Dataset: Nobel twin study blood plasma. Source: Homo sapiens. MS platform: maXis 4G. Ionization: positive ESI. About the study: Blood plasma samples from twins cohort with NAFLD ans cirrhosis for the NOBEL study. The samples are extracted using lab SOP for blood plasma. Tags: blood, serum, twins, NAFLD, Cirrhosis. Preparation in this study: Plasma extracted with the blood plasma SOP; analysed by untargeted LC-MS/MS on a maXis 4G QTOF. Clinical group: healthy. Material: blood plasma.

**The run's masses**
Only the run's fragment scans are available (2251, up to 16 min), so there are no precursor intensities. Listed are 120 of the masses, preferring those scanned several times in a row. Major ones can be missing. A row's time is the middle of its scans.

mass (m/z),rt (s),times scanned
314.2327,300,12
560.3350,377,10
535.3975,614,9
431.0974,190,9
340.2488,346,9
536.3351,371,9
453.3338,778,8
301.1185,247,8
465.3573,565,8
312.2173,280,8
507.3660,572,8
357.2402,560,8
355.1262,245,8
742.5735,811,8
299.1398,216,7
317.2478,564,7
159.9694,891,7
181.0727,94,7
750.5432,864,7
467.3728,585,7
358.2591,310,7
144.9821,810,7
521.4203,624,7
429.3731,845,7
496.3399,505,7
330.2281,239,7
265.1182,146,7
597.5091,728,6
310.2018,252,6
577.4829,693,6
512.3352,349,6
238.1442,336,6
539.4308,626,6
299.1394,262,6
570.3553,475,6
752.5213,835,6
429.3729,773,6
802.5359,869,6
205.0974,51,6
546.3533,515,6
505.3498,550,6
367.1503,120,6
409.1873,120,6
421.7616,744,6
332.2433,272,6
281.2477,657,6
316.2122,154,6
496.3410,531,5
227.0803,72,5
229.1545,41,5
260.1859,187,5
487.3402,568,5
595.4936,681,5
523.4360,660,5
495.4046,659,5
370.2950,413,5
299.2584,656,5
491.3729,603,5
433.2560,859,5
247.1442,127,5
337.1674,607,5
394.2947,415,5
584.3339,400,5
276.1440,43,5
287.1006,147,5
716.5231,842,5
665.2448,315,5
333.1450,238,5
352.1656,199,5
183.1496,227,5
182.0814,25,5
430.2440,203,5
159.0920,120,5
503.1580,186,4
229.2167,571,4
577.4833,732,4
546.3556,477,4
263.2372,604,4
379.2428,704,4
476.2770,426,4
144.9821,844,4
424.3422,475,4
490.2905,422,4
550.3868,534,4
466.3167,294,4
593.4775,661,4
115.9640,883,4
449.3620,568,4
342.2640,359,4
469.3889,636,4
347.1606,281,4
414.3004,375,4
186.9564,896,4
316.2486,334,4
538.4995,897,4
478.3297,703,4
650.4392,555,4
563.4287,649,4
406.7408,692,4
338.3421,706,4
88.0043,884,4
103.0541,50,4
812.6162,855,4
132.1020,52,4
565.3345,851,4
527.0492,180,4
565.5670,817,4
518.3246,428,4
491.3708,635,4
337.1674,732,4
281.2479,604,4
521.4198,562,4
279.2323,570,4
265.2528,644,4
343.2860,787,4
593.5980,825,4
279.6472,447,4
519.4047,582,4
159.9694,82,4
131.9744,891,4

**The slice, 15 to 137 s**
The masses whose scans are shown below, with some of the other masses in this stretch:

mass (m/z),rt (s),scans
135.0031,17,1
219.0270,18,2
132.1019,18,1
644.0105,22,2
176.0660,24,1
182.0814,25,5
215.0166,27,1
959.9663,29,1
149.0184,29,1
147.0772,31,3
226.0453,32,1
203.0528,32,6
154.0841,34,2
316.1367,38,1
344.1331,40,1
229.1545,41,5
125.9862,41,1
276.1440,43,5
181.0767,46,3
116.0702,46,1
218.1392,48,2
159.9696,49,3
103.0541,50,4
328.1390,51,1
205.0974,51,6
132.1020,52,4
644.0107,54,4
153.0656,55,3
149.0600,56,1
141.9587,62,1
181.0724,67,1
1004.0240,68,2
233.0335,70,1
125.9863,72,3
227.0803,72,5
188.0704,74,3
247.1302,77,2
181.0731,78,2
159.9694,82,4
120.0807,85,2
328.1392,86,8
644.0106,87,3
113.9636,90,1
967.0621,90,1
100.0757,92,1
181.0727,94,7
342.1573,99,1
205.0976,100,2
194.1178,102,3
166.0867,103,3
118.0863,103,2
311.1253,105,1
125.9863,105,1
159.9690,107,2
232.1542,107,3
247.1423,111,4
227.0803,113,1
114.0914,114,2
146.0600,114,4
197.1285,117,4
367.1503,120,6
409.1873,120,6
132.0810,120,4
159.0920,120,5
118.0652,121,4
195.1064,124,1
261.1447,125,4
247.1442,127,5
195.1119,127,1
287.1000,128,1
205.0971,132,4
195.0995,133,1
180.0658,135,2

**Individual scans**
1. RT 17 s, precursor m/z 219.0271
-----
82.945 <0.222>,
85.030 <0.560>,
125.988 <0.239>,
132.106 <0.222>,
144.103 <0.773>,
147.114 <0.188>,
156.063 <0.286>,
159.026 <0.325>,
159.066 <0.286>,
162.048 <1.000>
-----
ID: No formula scored well. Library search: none.

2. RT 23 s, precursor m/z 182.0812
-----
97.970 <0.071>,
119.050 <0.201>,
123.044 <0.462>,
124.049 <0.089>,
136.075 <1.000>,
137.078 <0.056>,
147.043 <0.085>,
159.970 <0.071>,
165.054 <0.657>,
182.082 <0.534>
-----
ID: [M+H]+ of C9H11NO3, probably Tyrosine, NC(Cc1ccc(O)cc1)C(=O)O. Likely class: Carboxylic acids and derivatives.
Peak formulas, by exact mass:
- 182.082: precursor
- 165.054: C9H9O3+ (NH3 lost)
- 147.043: C9H7O2+ (H2O + NH3 lost)
- 136.075: C8H10NO+ tyrosine immonium
- 123.044: C7H7O2+ (C2H5NO lost)
- 119.050: C8H7O+ (CH5NO2 lost)
Ranked candidates for C9H11NO3 [M+H]+:
- Tyrosine, NC(Cc1ccc(O)cc1)C(=O)O, p=0.87
- none of these, p=0.13

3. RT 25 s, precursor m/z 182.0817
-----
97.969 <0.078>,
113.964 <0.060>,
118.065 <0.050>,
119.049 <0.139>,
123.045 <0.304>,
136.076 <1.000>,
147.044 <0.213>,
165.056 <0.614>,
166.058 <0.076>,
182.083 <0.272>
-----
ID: Putatively Tyrosine (C9H11NO3, [M+H]+): NC(Cc1ccc(O)cc1)C(=O)O. Class: Carboxylic acids and derivatives.
Peak formulas, by exact mass:
- 147.044: C9H7O2+ (H2O + NH3 lost)
- 136.076: C8H10NO+ (CH2O2 lost)
- 123.045: C7H7O2+ (C2H5NO lost)
- 119.049: C8H7O+ (CH5NO2 lost)

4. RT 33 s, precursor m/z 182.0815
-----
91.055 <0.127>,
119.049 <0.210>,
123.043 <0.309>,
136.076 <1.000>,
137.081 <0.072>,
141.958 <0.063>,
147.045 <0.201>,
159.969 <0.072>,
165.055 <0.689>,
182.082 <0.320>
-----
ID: [M+H]+, C9H11NO3, c1cc(O)ccc1CC(N)C(=O)O, Tyrosine [level 2]. Class: Organic acids and derivatives / Carboxylic acids and derivatives.
Peak formulas, by exact mass:
- 182.082: precursor
- 165.055: C9H9O3+ (NH3 lost)
- 147.045: C9H7O2+ (H2O + NH3 lost)
- 136.076: C8H10NO+ (CH2O2 lost)
- 123.043: C7H7O2+ (C2H5NO lost)
- 119.049: C8H7O+ (CH5NO2 lost)
- 91.055: C7H7+ (C2H5NO3 lost)

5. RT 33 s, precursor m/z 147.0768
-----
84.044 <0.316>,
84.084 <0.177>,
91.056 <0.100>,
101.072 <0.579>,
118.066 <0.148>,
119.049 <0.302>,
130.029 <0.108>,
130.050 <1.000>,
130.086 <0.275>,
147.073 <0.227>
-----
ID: Ion C5H11N2O3+, likely [M+H]+ of C5H10N2O3; structure open. This scan alone may not settle the call.
Peak formulas, by exact mass:
- 130.050: C5H8NO3+ (NH3 lost)
- 101.072: C4H9N2O+ (CH2O2 lost)
- 84.044: C4H6NO+ (CH5NO2 lost)
Ranked candidates for C5H10N2O3 [M+H]+:
- Glutamine, NC(=O)CCC(N)C(=O)O, p=0.27
- 2-[2-aminoethyl(formyl)amino]acetic acid, NCCN(C=O)CC(=O)O, p=0.03
- none of these, p=0.70

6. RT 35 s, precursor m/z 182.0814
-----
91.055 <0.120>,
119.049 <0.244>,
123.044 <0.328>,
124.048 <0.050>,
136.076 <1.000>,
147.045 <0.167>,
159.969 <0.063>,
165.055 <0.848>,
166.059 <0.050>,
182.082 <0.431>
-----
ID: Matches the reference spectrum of Tyrosine. Formula C9H11NO3, ion [M+H]+, structure NC(Cc1ccc(O)cc1)C(=O)O. (Organic acids and derivatives > Carboxylic acids and derivatives).
Peak formulas, by exact mass:
- 182.082: precursor
- 165.055: C9H9O3+ (NH3 lost)
- 136.076: C8H10NO+ (CH2O2 lost)
- 123.044: C7H7O2+ (C2H5NO lost)
- 119.049: C8H7O+ (CH5NO2 lost)
- 91.055: C7H7+ (C2H5NO3 lost)

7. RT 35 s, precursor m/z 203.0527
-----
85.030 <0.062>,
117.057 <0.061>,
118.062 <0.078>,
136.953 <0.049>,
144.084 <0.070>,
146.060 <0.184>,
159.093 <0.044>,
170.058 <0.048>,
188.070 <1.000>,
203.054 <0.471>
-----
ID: Reads as calcium adduct ion (CaC6H15N2OS+).

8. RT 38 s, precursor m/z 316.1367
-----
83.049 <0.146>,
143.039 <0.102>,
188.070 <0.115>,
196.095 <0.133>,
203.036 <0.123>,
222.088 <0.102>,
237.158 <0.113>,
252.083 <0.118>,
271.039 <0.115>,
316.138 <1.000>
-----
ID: Ion formula probably C12H23NNaO7+. This scan alone may not settle the call.

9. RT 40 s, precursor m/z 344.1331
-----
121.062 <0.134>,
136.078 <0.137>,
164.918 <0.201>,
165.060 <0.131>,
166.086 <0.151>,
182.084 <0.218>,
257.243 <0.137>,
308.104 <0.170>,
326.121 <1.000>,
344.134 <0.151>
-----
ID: Ion formula C15H22NO8+; adduct and structure open. This scan alone may not settle the call.

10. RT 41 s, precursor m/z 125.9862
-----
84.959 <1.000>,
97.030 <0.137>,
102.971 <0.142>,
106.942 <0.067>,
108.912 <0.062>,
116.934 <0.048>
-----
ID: Likely inorganic or metal-containing ion.

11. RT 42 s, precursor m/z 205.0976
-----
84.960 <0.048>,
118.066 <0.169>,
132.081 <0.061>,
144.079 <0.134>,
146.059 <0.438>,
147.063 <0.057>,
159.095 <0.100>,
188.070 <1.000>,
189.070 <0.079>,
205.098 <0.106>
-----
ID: Putatively Tryptophan (C11H12N2O2, [M+H]+): NC(Cc1c[nH]c2ccccc12)C(=O)O Ambiguous: O=C(O)CNCc1c[nH]c2ccccc12 fits too. (Organoheterocyclic compounds > Indoles and derivatives).
Peak formulas, by exact mass:
- 205.098: precursor
- 188.070: C11H10NO2+ (NH3 lost)
- 146.059: C9H8NO+ (C2H5NO lost)
- 132.081: C9H10N+ (C2H3NO2 lost)
- 118.066: C8H8N+ (C3H5NO2 lost)

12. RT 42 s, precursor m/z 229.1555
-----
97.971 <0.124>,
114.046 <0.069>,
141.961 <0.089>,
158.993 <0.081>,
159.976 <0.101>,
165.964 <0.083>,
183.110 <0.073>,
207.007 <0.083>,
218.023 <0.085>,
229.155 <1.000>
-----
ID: Ion formula probably C11H21N2O3+. This scan alone may not settle the call.

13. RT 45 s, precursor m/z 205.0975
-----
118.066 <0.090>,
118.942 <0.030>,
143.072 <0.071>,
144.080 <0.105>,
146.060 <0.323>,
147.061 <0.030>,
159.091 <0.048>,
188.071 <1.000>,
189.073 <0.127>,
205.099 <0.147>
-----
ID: [M+H]+, C11H12N2O2, NC(Cc1c[nH]c2ccccc12)C(=O)O, Tryptophan [level 2] Alternative with the same formula: O=C(O)CNCc1c[nH]c2ccccc12. (Indoles and derivatives).
Peak formulas, by exact mass:
- 205.099: precursor
- 188.071: C11H10NO2+ (NH3 lost)
- 159.091: C10H11N2+ (CH2O2 lost)
- 146.060: C9H8NO+ (C2H5NO lost)
- 118.066: C8H8N+ (C3H5NO2 lost)

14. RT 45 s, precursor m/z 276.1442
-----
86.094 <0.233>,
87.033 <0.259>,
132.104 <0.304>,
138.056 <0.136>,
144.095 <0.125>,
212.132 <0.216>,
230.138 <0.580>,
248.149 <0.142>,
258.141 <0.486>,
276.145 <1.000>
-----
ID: Ion formula C12H22NO6+; adduct and structure open. Some main peaks are unassigned, so the spectrum may be mixed.

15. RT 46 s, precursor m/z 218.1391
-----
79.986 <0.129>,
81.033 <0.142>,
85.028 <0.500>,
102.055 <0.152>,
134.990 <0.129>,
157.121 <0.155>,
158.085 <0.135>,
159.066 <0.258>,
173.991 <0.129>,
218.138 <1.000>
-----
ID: Ion formula probably C10H20NO4+.

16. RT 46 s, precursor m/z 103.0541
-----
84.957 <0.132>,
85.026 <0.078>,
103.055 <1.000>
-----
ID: Ion formula probably C8H7+. This scan alone may not settle the call.

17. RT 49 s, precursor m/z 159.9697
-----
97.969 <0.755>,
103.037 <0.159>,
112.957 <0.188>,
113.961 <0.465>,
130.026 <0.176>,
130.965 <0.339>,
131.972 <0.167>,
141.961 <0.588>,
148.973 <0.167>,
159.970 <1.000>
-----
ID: Ion formula probably C4H2NO4S+. This scan alone may not settle the call.

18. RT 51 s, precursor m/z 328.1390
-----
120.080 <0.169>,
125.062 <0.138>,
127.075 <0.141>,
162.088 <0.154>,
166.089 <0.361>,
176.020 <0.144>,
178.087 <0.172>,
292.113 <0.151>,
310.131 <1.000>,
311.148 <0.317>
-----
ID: Ion formula probably C15H22NO7+.

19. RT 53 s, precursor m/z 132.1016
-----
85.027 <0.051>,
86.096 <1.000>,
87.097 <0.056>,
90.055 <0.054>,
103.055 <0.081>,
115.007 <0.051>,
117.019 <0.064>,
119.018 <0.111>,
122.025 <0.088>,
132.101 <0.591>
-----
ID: Tentatively Leucine, CC(C)CC(N)C(=O)O or a related isomer (C6H13NO2, [M+H]+). Likely class: Carboxylic acids and derivatives.
Peak formulas, by exact mass:
- 132.101: precursor
- 90.055: C3H8NO2+ (C3H6 lost)
- 86.096: C5H12N+ (CH2O2 lost)

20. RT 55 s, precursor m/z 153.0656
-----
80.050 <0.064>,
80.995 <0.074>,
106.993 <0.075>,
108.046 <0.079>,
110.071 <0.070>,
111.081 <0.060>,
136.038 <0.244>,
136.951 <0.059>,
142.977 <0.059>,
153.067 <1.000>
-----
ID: Ion C7H9N2O2+, likely [M+H]+ of C7H8N2O2; structure open.

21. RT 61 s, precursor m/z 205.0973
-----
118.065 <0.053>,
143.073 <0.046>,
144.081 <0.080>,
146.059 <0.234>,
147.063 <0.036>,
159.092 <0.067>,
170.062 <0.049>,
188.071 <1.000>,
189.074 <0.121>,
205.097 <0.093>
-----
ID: Tryptophan, C11H12N2O2, [M+H]+, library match (level 2). SMILES NC(Cc1c[nH]c2ccccc12)C(=O)O Could also be O=C(O)CNCc1c[nH]c2ccccc12. Compound class: Organoheterocyclic compounds / Indoles and derivatives.
Peak formulas, by exact mass:
- 205.097: precursor
- 188.071: C11H10NO2+ (NH3 lost)
- 159.092: C10H11N2+ (CH2O2 lost)
- 146.059: C9H8NO+ (C2H5NO lost)
- 144.081: C10H10N+ (CH3NO2 lost)
- 118.065: C8H8N+ (C3H5NO2 lost)

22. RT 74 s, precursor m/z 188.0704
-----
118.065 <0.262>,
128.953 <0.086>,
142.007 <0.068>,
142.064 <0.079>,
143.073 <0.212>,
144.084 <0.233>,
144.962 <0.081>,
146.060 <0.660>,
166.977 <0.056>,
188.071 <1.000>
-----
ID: Ion formula C11H10NO2+; adduct and structure open.
Peak formulas, by exact mass:
- 188.071: precursor
- 146.060: C9H8NO+ (C2H2O lost)
- 143.073: C10H9N+•
- 118.065: C8H8N+ (C3H2O2 lost)

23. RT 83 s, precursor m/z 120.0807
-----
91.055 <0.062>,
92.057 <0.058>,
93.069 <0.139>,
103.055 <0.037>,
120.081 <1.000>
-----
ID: Ion formula C8H10N+; adduct and structure open.
Peak formulas, by exact mass:
- 120.081: precursor
- 103.055: C8H7+ (NH3 lost)
- 93.069: C7H9+ (HCN lost)
- 91.055: C7H7+ (CH3N lost)

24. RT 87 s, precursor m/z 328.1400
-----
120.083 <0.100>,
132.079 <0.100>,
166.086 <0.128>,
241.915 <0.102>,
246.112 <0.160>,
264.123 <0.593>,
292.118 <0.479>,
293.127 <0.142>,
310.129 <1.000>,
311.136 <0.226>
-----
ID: Ion formula C15H22NO7+; adduct and structure open.
Peak formulas, by exact mass:
- 311.136: C15H21NO6+•
- 310.129: C15H20NO6+ (H2O lost)
- 293.127: C15H19NO5+•
- 292.118: C15H18NO5+ (2 H2O lost)
- 264.123: C14H18NO4+ (CH2O2 + H2O lost)
- 246.112: C14H16NO3+
- 166.086: C9H12NO2+

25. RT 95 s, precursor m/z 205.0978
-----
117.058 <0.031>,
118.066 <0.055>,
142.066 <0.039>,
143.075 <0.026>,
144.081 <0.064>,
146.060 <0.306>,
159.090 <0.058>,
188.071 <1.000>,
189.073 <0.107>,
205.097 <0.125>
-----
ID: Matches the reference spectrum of Tryptophan. Formula C11H12N2O2, ion [M+H]+, structure NC(Cc1c[nH]c2ccccc12)C(=O)O. The isomer O=C(O)CNCc1c[nH]c2ccccc12 fits about as well. Compound class: Indoles and derivatives.
Peak formulas, by exact mass:
- 205.097: precursor
- 188.071: C11H10NO2+ (NH3 lost)
- 146.060: C9H8NO+ (C2H5NO lost)
- 144.081: C10H10N+ (CH3NO2 lost)
- 118.066: C8H8N+ (C3H5NO2 lost)

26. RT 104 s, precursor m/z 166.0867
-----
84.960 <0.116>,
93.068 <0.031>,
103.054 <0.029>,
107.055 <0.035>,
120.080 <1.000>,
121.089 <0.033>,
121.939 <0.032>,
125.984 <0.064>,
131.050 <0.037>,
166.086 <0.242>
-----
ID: [M+H]+, C9H11NO2, NC(Cc1ccccc1)C(=O)O, Phenylalanine [level 2]. Compound class: Organic acids and derivatives / Carboxylic acids and derivatives.
Peak formulas, by exact mass:
- 166.086: precursor
- 131.050: C9H7O+ (H2O + NH3 lost)
- 120.080: C8H10N+ (CH2O2 lost)
- 103.054: C8H7+ (CH5NO2 lost)

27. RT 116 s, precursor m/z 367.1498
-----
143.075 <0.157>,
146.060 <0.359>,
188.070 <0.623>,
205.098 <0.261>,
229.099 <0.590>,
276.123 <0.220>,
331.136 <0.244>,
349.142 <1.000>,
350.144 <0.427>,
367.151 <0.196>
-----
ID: Ion formula C17H23N2O7+; adduct and structure open. This scan alone may not settle the call.

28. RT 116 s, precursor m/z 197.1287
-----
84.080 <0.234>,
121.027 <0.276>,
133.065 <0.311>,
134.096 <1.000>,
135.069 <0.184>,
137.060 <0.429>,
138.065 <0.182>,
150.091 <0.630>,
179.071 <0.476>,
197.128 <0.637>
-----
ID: Ion formula C10H17N2O2+; adduct and structure open.
Peak formulas, by exact mass:
- 197.128: precursor
- 150.091: C9H12NO+ (CH5NO lost)
- 137.060: C8H9O2+ (C2H8N2 lost)
- 135.069: C8H9NO+•
- 134.096: C9H12N+ (CH5NO2 lost)
- 133.065: C9H9O+
- 84.080: C5H10N+

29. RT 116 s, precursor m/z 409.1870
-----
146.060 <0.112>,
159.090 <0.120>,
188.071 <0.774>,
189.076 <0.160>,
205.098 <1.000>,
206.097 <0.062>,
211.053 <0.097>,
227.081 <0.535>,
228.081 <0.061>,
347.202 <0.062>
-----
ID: Ion formula C22H25N4O4+; adduct and structure open. This scan alone may not settle the call.
Peak formulas, by exact mass:
- 228.081: C17H10N+
- 227.081: C13H11N2O2+
- 206.097: C15H12N+
- 205.098: C11H13N2O2+
- 188.071: C11H10NO2+
- 146.060: C9H8NO+

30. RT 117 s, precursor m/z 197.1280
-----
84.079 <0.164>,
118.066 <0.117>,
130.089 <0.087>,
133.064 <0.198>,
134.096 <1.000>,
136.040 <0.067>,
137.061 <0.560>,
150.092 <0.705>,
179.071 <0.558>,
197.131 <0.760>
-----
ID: Small ions: 150.092 C9H12NO+, 134.096 C9H12N+. No formula scored well. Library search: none.

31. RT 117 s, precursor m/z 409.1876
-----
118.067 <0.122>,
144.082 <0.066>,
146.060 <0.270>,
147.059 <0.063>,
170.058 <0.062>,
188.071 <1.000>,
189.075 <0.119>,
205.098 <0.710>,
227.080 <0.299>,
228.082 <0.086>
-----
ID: Ion formula C22H25N4O4+; adduct and structure open.
Peak formulas, by exact mass:
- 188.071: C11H10NO2+
- 146.060: C9H8NO+

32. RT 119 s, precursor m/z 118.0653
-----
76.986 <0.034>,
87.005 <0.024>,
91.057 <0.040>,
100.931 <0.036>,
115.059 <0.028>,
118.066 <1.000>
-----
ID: Ion formula probably C8H8N+.

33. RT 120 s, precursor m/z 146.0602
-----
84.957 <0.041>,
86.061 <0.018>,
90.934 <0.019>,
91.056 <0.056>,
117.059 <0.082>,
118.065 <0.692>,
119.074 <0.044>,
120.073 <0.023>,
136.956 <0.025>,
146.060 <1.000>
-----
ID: Ion formula C9H8NO+; adduct and structure open. This scan alone may not settle the call.
Peak formulas, by exact mass:
- 146.060: precursor
- 118.065: C8H8N+ (CO lost)

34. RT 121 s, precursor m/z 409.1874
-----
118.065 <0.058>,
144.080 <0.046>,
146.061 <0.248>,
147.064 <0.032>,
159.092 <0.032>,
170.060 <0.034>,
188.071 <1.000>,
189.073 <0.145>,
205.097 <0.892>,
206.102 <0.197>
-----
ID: Ion formula C22H25N4O4+; adduct and structure open. Likely class: Indoles and derivatives.
Peak formulas, by exact mass:
- 205.097: C11H13N2O2+
- 188.071: C11H10NO2+
- 146.061: C9H8NO+
- 144.080: C10H10N+
- 118.065: C8H8N+

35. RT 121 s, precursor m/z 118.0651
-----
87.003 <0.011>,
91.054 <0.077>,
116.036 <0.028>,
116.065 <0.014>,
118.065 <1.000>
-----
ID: Ion formula C8H8N+; adduct and structure open. Possibly formed in the source.
Peak formulas, by exact mass:
- 118.065: precursor
- 91.054: C7H7+ (HCN lost)

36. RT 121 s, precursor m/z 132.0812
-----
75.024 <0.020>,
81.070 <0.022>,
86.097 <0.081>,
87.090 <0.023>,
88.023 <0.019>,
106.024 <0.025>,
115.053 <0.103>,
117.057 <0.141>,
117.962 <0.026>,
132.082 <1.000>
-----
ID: Ion formula probably C9H10N+.

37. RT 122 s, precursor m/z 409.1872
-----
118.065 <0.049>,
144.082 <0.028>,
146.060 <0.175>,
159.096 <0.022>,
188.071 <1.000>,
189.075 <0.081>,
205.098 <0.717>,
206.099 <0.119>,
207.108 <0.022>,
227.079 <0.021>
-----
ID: Ion formula C22H25N4O4+; adduct and structure open. Likely class: Indoles and derivatives.
Peak formulas, by exact mass:
- 205.098: C11H13N2O2+
- 188.071: C11H10NO2+
- 146.060: C9H8NO+
- 118.065: C8H8N+

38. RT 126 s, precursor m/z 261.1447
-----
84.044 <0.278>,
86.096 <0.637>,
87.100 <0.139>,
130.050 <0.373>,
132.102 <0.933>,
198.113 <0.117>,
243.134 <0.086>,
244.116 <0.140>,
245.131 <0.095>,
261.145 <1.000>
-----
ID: Tentatively gamma-Glutamylleucine, CC(C)CC(NC(=O)CCC(N)C(=O)O)C(=O)O or a related isomer (C11H20N2O5, [M+H]+). Likely class: Carboxylic acids and derivatives.
Peak formulas, by exact mass:
- 261.145: precursor
- 243.134: C11H19N2O4+ (H2O lost)
- 198.113: C10H16NO3+ (CH5NO2 lost)
- 132.102: C6H14NO2+
- 130.050: C5H8NO3+
- 86.096: C5H12N+
- 84.044: C4H6NO+
Ranked candidates for C11H20N2O5 [M+H]+:
- gamma-Glutamylleucine, CC(C)CC(NC(=O)CCC(N)C(=O)O)C(=O)O, p=0.43
- gamma-Glu-Ile, CCC(C)C(NC(=O)CCC(N)C(=O)O)C(=O)O, p=0.21
- 2-[[(4S)-4-amino-4-carboxybutanoyl]amino]hexanoic acid, CCCCC(NC(=O)CCC(N)C(=O)O)C(=O)O, p=0.05
- none of these, p=0.31

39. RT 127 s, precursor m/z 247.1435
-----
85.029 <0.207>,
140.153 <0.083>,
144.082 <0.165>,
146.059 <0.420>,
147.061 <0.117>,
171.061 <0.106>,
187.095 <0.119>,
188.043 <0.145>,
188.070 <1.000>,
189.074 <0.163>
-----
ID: Ion formula probably C14H19N2O2+.
Peak formulas, by exact mass:
- 188.070: C11H10NO2+ (C3H9N lost)
- 146.059: C9H8NO+
- 85.029: C4H5O2+

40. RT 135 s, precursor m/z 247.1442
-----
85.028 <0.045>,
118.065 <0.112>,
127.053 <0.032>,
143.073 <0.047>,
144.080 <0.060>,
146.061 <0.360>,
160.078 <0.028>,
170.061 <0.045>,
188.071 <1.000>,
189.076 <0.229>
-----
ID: Ion formula C14H19N2O2+; adduct and structure open. Likely class: Carboxylic acids and derivatives.
Peak formulas, by exact mass:
- 188.071: C11H10NO2+ (C3H9N lost)
- 146.061: C9H8NO+
- 144.080: C10H10N+
- 118.065: C8H8N+
- 85.028: C4H5O2+

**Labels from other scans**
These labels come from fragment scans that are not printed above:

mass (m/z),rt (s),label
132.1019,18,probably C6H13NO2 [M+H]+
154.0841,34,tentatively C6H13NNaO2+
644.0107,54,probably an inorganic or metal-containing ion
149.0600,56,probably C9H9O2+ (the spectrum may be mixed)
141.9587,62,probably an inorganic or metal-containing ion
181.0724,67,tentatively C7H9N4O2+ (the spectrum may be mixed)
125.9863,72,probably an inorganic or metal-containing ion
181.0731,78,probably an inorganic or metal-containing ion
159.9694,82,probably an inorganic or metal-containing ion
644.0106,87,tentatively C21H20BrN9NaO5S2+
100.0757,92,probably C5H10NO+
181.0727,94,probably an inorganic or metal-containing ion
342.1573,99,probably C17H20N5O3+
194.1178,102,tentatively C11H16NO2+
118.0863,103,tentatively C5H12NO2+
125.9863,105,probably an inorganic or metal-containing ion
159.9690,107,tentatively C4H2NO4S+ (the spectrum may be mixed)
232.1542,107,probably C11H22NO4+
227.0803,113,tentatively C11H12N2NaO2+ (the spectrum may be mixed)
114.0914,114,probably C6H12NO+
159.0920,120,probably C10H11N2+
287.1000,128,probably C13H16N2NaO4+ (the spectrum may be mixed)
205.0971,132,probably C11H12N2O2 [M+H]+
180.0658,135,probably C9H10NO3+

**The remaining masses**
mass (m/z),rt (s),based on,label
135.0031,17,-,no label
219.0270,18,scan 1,no label
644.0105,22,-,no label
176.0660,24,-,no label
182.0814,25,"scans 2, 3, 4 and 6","likely Tyrosine, C9H11NO3 [M+H]+"
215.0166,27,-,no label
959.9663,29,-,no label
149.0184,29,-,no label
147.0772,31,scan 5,probably C5H10N2O3 [M+H]+
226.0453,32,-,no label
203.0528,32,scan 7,probably a calcium adduct ion
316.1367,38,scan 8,tentatively C12H23NNaO7+
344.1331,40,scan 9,probably C15H22NO8+
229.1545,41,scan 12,tentatively C11H21N2O3+
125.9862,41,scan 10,probably an inorganic or metal-containing ion
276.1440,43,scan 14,probably C12H22NO6+ (the spectrum may be mixed)
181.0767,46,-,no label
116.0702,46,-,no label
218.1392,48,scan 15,tentatively C10H20NO4+
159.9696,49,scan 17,tentatively C4H2NO4S+
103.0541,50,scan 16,tentatively C8H7+
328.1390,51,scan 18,tentatively C15H22NO7+
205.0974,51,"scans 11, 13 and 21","putatively Tryptophan or an isomer, C11H12N2O2 [M+H]+"
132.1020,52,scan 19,"tentatively Leucine or an isomer, C6H13NO2 [M+H]+"
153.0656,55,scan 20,probably C7H8N2O2 [M+H]+
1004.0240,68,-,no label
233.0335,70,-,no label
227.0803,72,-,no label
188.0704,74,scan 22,C11H10NO2+
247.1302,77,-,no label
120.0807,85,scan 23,C8H10N+
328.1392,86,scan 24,C15H22NO7+
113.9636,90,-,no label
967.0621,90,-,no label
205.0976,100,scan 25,"putatively Tryptophan or an isomer, C11H12N2O2 [M+H]+"
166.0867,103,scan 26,"putatively Phenylalanine, C9H11NO2 [M+H]+"
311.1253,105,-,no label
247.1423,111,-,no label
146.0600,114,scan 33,probably C9H8NO+
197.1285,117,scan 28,C10H17N2O2+
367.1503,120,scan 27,probably C17H23N2O7+
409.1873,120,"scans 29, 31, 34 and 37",probably C22H25N4O4+
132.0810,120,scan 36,tentatively C9H10N+
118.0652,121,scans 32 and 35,tentatively C8H8N+
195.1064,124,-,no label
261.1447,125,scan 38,"tentatively gamma-Glutamylleucine or an isomer, C11H20N2O5 [M+H]+"
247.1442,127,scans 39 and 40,tentatively C14H19N2O2+
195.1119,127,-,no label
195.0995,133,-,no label